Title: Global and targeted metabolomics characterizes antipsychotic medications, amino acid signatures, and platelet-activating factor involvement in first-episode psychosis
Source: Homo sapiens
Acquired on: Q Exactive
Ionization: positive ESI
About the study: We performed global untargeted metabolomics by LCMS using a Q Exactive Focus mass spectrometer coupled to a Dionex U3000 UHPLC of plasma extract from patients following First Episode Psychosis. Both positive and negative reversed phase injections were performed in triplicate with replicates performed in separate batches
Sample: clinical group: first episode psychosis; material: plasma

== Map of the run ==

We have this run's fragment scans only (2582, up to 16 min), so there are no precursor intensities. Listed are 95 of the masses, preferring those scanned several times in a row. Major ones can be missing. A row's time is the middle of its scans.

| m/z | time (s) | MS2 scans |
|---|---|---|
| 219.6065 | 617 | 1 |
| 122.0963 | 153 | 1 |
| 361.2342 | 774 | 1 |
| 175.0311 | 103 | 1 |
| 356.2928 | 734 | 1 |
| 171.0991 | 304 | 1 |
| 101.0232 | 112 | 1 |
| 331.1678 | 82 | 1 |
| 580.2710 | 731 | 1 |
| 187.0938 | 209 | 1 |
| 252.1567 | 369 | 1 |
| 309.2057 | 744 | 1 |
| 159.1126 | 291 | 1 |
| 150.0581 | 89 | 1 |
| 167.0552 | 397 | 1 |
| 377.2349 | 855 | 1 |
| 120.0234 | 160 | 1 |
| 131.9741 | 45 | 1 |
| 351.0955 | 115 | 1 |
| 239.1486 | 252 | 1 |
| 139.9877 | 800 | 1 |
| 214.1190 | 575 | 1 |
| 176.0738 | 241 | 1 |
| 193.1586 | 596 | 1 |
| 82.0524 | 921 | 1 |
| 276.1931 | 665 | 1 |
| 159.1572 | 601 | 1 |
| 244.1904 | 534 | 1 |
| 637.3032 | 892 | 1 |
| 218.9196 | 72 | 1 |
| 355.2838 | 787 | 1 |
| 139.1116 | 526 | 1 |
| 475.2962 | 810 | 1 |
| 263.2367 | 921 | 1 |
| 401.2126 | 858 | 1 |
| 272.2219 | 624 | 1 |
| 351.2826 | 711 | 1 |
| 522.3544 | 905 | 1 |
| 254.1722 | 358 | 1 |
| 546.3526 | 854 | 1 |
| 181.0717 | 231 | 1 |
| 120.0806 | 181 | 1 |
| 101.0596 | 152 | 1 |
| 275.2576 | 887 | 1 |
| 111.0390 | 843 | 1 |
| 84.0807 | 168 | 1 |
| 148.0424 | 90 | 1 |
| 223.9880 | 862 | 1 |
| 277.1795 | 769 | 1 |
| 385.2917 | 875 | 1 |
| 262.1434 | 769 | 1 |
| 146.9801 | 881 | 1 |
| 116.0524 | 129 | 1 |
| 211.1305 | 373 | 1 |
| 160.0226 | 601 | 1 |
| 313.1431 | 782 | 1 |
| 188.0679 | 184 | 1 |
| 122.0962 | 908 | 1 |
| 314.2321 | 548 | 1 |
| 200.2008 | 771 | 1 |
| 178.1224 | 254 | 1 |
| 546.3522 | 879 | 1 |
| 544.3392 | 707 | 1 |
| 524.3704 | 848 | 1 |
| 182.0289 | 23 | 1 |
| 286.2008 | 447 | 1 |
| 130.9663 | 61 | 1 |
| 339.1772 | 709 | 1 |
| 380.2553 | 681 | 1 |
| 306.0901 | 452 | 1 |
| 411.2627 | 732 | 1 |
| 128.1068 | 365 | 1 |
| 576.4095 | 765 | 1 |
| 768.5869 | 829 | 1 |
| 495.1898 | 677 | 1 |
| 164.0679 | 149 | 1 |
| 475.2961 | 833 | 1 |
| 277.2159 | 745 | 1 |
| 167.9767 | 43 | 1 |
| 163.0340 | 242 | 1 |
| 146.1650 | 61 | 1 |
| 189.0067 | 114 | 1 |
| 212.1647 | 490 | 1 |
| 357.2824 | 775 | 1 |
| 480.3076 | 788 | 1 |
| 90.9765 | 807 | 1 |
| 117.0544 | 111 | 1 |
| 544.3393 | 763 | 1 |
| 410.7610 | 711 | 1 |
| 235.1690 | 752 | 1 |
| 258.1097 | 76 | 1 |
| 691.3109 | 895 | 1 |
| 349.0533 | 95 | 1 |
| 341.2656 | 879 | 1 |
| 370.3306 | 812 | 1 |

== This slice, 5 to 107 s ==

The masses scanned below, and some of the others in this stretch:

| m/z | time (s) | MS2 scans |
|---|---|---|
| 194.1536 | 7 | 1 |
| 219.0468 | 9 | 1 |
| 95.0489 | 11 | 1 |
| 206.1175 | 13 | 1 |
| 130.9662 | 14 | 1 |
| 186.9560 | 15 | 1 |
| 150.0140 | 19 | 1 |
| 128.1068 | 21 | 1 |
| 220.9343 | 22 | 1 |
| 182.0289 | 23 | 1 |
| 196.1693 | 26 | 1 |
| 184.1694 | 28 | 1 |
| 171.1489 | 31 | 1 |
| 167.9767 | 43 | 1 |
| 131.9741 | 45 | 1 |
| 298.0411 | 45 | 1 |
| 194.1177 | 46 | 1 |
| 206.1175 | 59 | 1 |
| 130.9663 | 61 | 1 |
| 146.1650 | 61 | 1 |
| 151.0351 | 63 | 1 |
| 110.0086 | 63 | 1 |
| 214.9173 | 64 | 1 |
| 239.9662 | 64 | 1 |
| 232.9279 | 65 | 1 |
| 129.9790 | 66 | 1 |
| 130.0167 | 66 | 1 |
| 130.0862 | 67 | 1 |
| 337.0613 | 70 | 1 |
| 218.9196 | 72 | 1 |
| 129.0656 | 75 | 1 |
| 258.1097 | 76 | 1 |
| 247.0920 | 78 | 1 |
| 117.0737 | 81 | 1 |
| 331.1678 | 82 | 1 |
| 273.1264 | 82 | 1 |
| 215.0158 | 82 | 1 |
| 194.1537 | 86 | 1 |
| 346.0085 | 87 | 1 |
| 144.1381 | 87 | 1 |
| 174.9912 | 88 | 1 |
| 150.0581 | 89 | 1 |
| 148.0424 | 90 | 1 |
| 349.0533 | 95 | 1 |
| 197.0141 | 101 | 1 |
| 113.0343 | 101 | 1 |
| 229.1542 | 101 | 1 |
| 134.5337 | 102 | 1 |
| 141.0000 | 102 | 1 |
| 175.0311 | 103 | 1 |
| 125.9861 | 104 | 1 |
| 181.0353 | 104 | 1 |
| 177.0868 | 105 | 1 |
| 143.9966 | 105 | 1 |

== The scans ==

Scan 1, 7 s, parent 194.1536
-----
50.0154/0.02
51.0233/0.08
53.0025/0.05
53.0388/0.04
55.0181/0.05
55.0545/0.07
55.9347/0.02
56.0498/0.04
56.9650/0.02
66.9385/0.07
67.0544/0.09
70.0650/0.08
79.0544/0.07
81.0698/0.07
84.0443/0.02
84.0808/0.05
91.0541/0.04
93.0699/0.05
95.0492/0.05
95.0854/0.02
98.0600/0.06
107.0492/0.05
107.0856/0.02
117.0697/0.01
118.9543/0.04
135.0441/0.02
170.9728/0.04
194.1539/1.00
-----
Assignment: Ion formula C12H20NO+; adduct and structure open.
Assigned peaks: 194.1539 precursor; 117.0697 C9H9+; 107.0856 C8H11+; 107.0492 C7H7O+; 98.0600 C5H8NO+; 95.0854 C7H11+; 95.0492 C6H7O+; 93.0699 C7H9+; 91.0541 C7H7+; 84.0808 C5H10N+; 84.0443 C4H6NO+; 81.0698 C6H9+; 79.0544 C6H7+; 70.0650 C4H8N+; 67.0544 C5H7+; 56.0498 C3H6N+; 55.0545 C4H7+; 55.0181 C3H3O+; 53.0388 C4H5+; 53.0025 C3HO+; 51.0233 C4H3+; 50.0154 C4H2+•

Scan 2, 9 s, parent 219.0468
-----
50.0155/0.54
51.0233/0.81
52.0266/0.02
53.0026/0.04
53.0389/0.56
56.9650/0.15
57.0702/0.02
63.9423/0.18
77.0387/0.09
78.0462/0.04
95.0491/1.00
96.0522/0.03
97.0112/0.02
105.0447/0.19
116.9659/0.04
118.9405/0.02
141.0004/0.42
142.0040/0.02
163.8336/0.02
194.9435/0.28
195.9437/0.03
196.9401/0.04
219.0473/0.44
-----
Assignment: Ion formula C12H11O2S+; adduct and structure open. Likely class: Benzene and substituted derivatives.
Assigned peaks: 219.0473 precursor; 141.0004 C6H5O2S+; 95.0491 C6H7O+; 77.0387 C6H5+; 53.0389 C4H5+; 51.0233 C4H3+; 50.0155 C4H2+•

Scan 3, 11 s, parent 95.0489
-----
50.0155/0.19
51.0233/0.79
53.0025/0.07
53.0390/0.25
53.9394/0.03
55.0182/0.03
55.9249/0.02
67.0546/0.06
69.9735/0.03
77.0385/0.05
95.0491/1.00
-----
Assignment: Ion formula C6H7O+; adduct and structure open. Likely class: Phenols. May be an in-source fragment.
Assigned peaks: 95.0491 precursor; 77.0385 C6H5+; 67.0546 C5H7+; 55.0182 C3H3O+; 53.0390 C4H5+; 53.0025 C3HO+; 51.0233 C4H3+; 50.0155 C4H2+•

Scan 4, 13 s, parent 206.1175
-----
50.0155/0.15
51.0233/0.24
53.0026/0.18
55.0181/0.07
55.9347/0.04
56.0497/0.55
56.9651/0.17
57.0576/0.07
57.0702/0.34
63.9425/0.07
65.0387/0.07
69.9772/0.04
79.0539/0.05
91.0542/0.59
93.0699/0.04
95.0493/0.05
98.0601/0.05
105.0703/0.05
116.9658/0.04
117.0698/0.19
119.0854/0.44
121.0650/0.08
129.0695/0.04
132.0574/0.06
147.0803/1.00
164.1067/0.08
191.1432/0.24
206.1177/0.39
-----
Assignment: Ion formula C12H16NO2+; adduct and structure open.
Assigned peaks: 206.1177 precursor; 164.1067 C10H14NO+; 147.0803 C10H11O+; 129.0695 C10H9+; 121.0650 C8H9O+; 119.0854 C9H11+; 117.0698 C9H9+; 105.0703 C8H9+; 98.0601 C5H8NO+; 95.0493 C6H7O+; 91.0542 C7H7+; 79.0539 C6H7+; 65.0387 C5H5+; 57.0702 C4H9+; 56.0497 C3H6N+; 55.0181 C3H3O+; 53.0026 C3HO+; 51.0233 C4H3+; 50.0155 C4H2+•

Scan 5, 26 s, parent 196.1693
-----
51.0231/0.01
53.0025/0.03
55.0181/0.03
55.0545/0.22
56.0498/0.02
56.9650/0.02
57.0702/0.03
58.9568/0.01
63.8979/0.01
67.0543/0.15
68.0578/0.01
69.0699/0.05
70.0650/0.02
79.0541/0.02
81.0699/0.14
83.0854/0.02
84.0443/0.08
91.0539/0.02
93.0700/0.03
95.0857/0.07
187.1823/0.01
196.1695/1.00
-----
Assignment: Ion C12H22NO+, likely [M+H]+ of C12H21NO; structure open.
Assigned peaks: 196.1695 precursor; 95.0857 C7H11+; 93.0700 C7H9+; 91.0539 C7H7+; 84.0443 C4H6NO+; 83.0854 C6H11+; 81.0699 C6H9+; 79.0541 C6H7+; 70.0650 C4H8N+; 69.0699 C5H9+; 67.0543 C5H7+; 57.0702 C4H9+; 56.0498 C3H6N+; 55.0545 C4H7+; 55.0181 C3H3O+; 53.0025 C3HO+; 51.0231 C4H3+
Ranked candidates for C12H21NO [M+H]+: 5-[(E)-oct-1-enyl]pyrrolidin-2-one, CCCCCCC=CC1CCC(=O)N1: 0.16; other: 0.84

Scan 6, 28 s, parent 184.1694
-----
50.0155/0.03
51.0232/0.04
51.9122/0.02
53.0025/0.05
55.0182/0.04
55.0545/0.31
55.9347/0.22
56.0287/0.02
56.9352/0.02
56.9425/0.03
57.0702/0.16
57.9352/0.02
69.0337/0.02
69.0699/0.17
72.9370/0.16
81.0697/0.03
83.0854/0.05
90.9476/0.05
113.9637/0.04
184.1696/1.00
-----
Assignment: Ion formula C11H22NO+; adduct and structure open.
Assigned peaks: 184.1696 precursor; 83.0854 C6H11+; 81.0697 C6H9+; 69.0699 C5H9+; 69.0337 C4H5O+; 57.0702 C4H9+; 55.0545 C4H7+; 55.0182 C3H3O+; 53.0025 C3HO+; 51.0232 C4H3+; 50.0155 C4H2+•

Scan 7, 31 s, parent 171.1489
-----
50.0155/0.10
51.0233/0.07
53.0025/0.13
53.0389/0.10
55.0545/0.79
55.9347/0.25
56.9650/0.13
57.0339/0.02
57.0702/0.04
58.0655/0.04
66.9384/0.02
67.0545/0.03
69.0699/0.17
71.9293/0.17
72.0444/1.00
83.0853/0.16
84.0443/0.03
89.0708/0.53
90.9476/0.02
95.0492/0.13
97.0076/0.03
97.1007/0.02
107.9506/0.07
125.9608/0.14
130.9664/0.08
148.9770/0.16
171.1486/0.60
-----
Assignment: Ion C9H19N2O+, likely [M+H]+ of C9H18N2O; structure open.
Assigned peaks: 171.1486 precursor; 89.0708 C3H9N2O+; 83.0853 C6H11+; 72.0444 C3H6NO+; 69.0699 C5H9+; 57.0702 C4H9+; 55.0545 C4H7+; 53.0389 C4H5+; 53.0025 C3HO+; 51.0233 C4H3+; 50.0155 C4H2+•
Ranked candidates for C9H18N2O [M+H]+: 3-Cyclohexyl-1,1-dimethylurea, CN(C)C(=O)NC1CCCCC1: 0.31; N,N,4,4,6-pentamethyl-5,6-dihydro-1,3-oxazin-2-amine, CC1CC(C)(C)N=C(N(C)C)O1: 0.03; other: 0.66

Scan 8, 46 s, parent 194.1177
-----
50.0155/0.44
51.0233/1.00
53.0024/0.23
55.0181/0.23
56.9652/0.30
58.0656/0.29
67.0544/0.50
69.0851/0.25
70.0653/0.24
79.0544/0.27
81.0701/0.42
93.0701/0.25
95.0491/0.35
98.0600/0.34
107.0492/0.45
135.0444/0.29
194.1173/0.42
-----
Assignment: Ion formula C11H16NO2+; adduct and structure open.
Assigned peaks: 194.1173 precursor; 135.0444 C8H7O2+; 107.0492 C7H7O+; 98.0600 C5H8NO+; 95.0491 C6H7O+; 93.0701 C7H9+; 81.0701 C6H9+; 79.0544 C6H7+; 70.0653 C4H8N+; 67.0544 C5H7+; 58.0656 C3H8N+; 55.0181 C3H3O+; 53.0024 C3HO+; 51.0233 C4H3+; 50.0155 C4H2+•
Ranked candidates for C11H15NO2 [M+H]+: 1,3-Benzodioxolylbutanamine, CCC(N)Cc1ccc2c(c1)OCO2: 0.21; other: 0.79

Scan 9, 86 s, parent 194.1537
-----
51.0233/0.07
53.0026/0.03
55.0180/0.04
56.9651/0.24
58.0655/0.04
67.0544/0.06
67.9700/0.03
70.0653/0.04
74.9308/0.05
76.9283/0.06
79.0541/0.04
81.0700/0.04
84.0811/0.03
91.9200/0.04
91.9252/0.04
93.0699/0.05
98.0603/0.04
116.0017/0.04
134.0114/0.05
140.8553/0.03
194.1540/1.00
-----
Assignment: Ion formula probably C12H20NO+.

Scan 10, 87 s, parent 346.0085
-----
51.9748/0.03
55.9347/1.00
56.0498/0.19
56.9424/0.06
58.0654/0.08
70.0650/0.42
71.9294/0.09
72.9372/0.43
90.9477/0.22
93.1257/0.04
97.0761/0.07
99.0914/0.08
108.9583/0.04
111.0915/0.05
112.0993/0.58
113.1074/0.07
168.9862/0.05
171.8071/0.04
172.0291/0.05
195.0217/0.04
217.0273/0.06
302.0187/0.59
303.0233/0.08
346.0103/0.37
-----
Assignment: Probably not a sample metabolite as such: iron adduct ion, FeC10H14N2O8+.

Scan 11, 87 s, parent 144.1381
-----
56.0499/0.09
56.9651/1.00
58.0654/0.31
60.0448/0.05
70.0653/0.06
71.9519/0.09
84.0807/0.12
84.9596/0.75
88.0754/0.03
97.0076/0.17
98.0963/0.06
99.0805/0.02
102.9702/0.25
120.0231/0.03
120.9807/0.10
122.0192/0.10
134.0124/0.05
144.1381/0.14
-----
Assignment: Ion formula probably C8H18NO+. This spectrum alone may not be enough to confirm it. Much of the strong signal is not assigned to this ion.

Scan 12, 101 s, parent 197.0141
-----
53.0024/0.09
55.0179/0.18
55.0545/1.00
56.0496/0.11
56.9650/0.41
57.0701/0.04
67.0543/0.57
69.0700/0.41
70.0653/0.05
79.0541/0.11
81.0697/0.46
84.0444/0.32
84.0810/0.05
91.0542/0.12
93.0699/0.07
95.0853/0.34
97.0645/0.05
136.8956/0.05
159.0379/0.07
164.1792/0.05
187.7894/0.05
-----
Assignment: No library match. Formula: undetermined.

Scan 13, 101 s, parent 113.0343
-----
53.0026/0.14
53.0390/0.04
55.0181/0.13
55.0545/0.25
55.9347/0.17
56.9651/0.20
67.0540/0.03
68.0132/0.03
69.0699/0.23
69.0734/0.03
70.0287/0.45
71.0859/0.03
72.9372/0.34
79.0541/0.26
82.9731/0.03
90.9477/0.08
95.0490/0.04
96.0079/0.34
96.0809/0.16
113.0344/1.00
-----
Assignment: Ion C4H5N2O2+, likely [M+H]+ of C4H4N2O2; structure open.

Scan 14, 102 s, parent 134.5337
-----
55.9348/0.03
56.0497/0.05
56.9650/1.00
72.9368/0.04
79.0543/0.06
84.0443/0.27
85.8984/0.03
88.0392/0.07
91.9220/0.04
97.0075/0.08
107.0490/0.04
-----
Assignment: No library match. Formula: undetermined.

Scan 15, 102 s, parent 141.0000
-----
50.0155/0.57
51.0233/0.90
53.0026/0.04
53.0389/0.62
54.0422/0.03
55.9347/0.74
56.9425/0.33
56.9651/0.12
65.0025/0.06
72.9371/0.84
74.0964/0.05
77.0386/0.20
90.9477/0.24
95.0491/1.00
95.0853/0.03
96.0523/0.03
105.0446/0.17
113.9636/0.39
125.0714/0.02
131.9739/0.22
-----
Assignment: Ion formula C6H5O2S+; adduct and structure open. Much of the strong signal is not assigned to this ion.

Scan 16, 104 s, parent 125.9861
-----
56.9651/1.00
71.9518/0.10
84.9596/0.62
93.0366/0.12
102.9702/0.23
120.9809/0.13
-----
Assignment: Reads as inorganic or metal-containing ion.

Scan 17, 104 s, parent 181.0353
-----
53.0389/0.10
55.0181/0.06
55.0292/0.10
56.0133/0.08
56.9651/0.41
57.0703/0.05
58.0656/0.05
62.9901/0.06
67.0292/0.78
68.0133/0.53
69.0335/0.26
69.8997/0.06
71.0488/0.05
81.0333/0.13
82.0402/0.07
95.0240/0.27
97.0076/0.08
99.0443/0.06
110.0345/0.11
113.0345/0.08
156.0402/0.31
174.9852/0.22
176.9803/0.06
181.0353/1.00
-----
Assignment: Ion C6H5N4O3+, likely [M+H]+ of C6H4N4O3; structure open.
Assigned peaks: 181.0353 precursor; 113.0345 C4H5N2O2+; 110.0345 C4H4N3O+; 95.0240 C4H3N2O+; 82.0402 C3H4N3+; 68.0133 C3H2NO+; 67.0292 C3H3N2+; 56.0133 C2H2NO+; 55.0292 C2H3N2+; 55.0181 C3H3O+; 53.0389 C4H5+
Ranked candidates for C6H4N4O3 [M+H]+: Violapterin, Oc1cnc2c(O)nc(O)nc2n1: 0.24; O=c1cnc2[nH]c(=O)[nH]c(=O)c2[nH]1: 0.06; 3-methylpurine-2,6,8-trione, Cn1c(=O)[nH]c(=O)c2c1=NC(=O)N=2: 0.03; other: 0.67

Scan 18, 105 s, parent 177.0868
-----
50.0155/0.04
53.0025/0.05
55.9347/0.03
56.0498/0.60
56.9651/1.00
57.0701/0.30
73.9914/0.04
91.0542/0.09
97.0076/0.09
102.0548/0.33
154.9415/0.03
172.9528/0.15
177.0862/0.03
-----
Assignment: Ion formula probably C6H13N2O4+. Likely class: Carboxylic acids and derivatives.
Assigned peaks: 177.0862 precursor; 102.0548 C4H8NO2+; 57.0701 C4H9+; 56.0498 C3H6N+; 53.0025 C3HO+

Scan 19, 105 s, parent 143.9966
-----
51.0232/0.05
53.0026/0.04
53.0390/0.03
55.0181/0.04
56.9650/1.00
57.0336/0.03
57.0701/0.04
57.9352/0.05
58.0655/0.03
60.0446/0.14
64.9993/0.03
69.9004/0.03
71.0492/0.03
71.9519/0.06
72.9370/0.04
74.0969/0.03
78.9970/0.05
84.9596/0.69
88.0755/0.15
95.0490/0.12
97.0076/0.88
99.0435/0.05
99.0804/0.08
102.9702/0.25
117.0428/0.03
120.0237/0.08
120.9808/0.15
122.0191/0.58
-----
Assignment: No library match. Formula: undetermined.

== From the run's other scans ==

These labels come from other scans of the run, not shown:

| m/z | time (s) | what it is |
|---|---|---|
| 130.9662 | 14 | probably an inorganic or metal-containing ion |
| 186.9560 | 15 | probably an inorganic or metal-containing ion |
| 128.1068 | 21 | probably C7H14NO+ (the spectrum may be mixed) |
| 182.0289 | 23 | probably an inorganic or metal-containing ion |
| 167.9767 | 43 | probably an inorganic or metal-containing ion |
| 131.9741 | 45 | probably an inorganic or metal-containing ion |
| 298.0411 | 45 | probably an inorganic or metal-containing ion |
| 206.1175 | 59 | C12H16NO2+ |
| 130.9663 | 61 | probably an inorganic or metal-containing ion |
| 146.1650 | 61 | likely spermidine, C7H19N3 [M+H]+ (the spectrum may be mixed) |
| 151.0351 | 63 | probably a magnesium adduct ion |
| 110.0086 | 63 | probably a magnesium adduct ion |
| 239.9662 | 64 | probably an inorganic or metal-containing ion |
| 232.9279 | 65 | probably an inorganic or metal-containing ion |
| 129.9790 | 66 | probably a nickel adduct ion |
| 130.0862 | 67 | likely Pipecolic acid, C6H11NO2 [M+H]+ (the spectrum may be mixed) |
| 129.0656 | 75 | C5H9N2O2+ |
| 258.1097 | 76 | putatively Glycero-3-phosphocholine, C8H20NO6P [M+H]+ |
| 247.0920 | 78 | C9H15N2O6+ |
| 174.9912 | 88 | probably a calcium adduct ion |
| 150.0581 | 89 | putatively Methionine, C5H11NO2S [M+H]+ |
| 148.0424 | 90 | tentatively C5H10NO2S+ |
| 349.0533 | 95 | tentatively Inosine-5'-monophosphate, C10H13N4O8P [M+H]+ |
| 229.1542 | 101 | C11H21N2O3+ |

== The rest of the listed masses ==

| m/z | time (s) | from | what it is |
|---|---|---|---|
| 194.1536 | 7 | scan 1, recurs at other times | C12H20NO+ (perhaps background, or a peak's tail) |
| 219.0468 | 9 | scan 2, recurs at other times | C12H11O2S+ (perhaps background, or a peak's tail) |
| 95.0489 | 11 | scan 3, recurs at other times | C6H7O+ (perhaps background, or a peak's tail) |
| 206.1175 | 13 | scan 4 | C12H16NO2+ |
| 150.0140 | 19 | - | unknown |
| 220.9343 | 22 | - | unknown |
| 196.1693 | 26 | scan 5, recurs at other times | probably C12H21NO [M+H]+ (perhaps background, or a peak's tail) |
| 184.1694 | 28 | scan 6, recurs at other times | C11H22NO+ (perhaps background, or a peak's tail) |
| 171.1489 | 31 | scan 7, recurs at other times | probably C9H18N2O [M+H]+ (perhaps background, or a peak's tail) |
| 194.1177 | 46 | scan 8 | C11H16NO2+ |
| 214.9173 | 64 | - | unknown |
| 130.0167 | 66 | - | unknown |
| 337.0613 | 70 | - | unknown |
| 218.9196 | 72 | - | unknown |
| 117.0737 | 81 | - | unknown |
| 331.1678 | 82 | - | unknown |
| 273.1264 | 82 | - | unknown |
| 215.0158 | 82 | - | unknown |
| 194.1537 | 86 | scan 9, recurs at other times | tentatively C12H20NO+ (perhaps background, or a peak's tail) |
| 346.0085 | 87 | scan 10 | probably an iron adduct ion |
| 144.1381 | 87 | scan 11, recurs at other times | tentatively C8H18NO+ (the spectrum may be mixed) (perhaps background, or a peak's tail) |
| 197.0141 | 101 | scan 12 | unknown |
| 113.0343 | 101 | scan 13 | probably C4H4N2O2 [M+H]+ |
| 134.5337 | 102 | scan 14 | unknown |
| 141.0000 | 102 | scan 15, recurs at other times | probably C6H5O2S+ (the spectrum may be mixed) (perhaps background, or a peak's tail) |
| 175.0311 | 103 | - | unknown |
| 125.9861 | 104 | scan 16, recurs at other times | probably an inorganic or metal-containing ion (perhaps background, or a peak's tail) |
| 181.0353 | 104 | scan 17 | probably C6H4N4O3 [M+H]+ |
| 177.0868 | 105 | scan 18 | tentatively C6H13N2O4+ |
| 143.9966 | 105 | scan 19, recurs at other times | unknown (perhaps background, or a peak's tail) |